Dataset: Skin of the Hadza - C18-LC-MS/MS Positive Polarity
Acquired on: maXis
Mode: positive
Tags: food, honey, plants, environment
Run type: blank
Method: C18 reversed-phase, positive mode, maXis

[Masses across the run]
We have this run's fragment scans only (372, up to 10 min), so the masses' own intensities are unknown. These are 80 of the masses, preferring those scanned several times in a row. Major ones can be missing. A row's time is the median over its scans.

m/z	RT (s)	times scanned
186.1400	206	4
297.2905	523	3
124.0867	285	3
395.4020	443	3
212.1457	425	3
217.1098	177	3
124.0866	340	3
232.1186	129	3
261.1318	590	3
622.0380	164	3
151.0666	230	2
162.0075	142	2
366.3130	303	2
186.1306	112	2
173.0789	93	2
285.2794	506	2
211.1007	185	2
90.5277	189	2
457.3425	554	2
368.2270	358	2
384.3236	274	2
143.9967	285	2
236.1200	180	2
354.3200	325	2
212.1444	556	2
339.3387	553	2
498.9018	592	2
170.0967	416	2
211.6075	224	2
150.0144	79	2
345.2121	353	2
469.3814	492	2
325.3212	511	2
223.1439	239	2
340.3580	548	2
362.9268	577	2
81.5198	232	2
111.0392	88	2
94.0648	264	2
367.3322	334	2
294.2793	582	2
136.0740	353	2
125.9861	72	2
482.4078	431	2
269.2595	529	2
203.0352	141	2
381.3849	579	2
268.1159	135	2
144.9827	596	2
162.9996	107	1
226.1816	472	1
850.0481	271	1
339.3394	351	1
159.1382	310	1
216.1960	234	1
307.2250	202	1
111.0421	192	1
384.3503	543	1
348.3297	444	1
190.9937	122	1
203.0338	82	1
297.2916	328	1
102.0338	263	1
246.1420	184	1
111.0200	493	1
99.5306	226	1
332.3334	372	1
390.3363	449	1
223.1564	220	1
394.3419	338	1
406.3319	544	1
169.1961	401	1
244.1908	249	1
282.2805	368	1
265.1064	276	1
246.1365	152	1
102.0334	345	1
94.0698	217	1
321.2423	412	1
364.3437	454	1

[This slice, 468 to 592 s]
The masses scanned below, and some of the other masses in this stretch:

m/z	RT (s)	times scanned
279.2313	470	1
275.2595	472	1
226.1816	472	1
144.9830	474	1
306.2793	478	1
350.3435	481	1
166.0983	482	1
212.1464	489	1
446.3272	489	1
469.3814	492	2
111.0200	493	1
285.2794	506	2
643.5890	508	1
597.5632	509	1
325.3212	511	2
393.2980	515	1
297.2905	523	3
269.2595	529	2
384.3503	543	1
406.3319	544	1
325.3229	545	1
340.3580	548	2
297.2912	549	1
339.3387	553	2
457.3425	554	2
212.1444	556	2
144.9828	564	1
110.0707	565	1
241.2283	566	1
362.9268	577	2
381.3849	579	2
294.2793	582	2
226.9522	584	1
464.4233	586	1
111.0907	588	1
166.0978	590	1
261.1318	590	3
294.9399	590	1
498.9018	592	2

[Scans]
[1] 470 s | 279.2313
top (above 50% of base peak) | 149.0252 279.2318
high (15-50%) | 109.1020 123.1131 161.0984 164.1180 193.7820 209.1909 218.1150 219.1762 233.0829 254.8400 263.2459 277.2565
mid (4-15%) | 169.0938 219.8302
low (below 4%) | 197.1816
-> Composition C16H32NaO2+; not identified further. This ion alone may not settle the call. Much of the strong signal is not assigned to this ion.

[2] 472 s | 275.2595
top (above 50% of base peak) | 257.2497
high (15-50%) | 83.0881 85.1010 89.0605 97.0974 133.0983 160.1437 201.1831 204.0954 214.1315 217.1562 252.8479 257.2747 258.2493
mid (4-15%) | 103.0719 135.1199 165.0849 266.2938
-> Tentative composition C16H35O3+. Much of the strong signal is not assigned to this ion.

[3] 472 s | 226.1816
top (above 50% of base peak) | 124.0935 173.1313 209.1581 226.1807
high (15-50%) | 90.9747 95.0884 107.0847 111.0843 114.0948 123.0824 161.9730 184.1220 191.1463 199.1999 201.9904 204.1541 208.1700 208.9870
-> Composition C13H24NO2+; not identified further. Much of the strong signal is not assigned to this ion.

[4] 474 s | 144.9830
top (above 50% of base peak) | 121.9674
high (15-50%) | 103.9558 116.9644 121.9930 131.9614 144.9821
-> Tentative composition C5H2N2NaS+. Much of the strong signal is not assigned to this ion.

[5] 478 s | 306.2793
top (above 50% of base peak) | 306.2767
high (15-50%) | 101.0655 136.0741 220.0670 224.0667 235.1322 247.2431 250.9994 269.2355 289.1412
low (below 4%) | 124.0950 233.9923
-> Tentative composition C18H37NNaO+. This ion alone may not settle the call.

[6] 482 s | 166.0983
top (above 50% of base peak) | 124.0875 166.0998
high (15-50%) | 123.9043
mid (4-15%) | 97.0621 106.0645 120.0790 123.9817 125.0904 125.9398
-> Mass differences fit C2H2O to 124.0875. Formula candidates: C8H12N3O+ 0.10.

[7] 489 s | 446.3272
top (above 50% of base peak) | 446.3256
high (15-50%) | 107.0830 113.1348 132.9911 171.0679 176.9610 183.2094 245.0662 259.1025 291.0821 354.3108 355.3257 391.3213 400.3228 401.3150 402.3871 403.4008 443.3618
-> Tentative composition C27H44NO4+. Much of the strong signal is not assigned to this ion.

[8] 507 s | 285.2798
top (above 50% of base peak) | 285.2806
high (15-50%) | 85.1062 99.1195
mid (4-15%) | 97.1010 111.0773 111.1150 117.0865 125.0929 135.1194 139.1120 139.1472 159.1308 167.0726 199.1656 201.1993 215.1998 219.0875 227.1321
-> Tentative composition C18H37O2+.

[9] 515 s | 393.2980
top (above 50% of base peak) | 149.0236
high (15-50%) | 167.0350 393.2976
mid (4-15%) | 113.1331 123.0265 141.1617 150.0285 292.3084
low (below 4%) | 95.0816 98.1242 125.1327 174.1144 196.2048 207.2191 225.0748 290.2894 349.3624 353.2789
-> Tentative composition C22H42NaO4+. This spectrum alone may not be enough to confirm it.

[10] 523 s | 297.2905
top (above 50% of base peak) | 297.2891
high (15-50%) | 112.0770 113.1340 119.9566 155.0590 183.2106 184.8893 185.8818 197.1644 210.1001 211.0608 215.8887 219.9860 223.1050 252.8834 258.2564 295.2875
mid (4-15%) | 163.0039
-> Small ions: 113.1340 C8H17+, 112.0770 C6H10NO+.

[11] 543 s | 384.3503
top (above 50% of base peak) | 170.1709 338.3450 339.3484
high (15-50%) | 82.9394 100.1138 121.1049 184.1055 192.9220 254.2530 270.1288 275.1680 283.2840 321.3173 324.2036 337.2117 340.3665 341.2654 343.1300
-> Tentative composition C23H46NO3+. Much of the strong signal is not assigned to this ion.

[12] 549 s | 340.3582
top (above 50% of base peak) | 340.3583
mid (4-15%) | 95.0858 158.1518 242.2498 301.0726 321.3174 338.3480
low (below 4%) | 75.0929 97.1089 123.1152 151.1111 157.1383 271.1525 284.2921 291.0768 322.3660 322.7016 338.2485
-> Tentative composition C22H46NO+. This spectrum alone may not be enough to confirm it.

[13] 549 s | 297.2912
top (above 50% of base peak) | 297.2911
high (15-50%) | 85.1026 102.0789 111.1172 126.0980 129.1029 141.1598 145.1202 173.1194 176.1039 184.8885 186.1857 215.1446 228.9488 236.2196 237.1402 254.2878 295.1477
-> Small ions: 111.1172 C8H15+, 85.1026 C6H13+.

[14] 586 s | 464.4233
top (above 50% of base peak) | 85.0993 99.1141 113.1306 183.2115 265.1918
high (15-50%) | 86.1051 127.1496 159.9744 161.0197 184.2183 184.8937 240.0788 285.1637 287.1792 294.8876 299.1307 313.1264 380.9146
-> Small ions: 127.1496 C9H19+.

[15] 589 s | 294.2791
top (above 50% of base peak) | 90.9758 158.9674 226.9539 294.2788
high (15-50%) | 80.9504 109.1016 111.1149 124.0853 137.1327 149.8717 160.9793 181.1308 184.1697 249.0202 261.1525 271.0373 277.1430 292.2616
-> Small ions: 137.1327 C10H17+, 109.1016 C8H13+.

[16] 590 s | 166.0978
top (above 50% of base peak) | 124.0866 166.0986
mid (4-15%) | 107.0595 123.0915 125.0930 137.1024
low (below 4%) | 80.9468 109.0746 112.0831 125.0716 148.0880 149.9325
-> Likely formula C8H11N3O ([M+H]+, ion C8H12N3O+). Likely class: Organonitrogen compounds.
Annotated peaks: 107.0595: C6H7N2+ (C2H5NO lost); 123.0915: C7H11N2+ (HNCO lost); 124.0866: C6H10N3+ (C2H2O lost); 125.0716: C6H9N2O+ (C2H3N lost); 148.0880: C8H10N3+ (H2O lost); 166.0986: C8H12N3O+ (precursor)
Candidates for C8H11N3O [M+H]+, with the chance of each: 0.05 N-(4,6-dimethylpyrimidin-2-yl)acetamide, CC(=O)Nc1nc(C)cc(C)n1; 0.05 N-(2,5-dimethylpyrimidin-4-yl)acetamide, CC(=O)Nc1nc(C)ncc1C (in silico); 0.90 not listed

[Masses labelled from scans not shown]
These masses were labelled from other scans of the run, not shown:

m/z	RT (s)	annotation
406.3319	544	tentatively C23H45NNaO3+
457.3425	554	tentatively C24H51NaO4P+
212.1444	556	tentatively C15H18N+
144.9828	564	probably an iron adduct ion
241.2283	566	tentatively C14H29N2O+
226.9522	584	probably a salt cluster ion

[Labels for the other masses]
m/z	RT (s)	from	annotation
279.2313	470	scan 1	probably C16H32NaO2+ (the spectrum may be mixed)
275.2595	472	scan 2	tentatively C16H35O3+ (the spectrum may be mixed)
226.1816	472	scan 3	probably C13H24NO2+ (the spectrum may be mixed)
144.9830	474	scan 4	tentatively C5H2N2NaS+ (the spectrum may be mixed)
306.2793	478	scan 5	tentatively C18H37NNaO+
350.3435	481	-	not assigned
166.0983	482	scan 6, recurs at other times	not assigned (perhaps background, or a peak's tail)
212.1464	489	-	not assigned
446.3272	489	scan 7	tentatively C27H44NO4+ (the spectrum may be mixed)
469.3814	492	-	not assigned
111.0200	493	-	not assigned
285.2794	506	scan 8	tentatively C18H37O2+
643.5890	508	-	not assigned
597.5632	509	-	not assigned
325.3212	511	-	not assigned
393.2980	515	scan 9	tentatively C22H42NaO4+
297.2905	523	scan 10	not assigned
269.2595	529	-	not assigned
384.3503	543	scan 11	tentatively C23H46NO3+ (the spectrum may be mixed)
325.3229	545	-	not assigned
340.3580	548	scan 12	tentatively C22H46NO+
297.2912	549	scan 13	not assigned
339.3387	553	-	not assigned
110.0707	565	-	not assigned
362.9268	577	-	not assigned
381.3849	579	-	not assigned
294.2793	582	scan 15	not assigned
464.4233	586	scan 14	not assigned
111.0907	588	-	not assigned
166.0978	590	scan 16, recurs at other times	probably C8H11N3O [M+H]+ (perhaps background, or a peak's tail)
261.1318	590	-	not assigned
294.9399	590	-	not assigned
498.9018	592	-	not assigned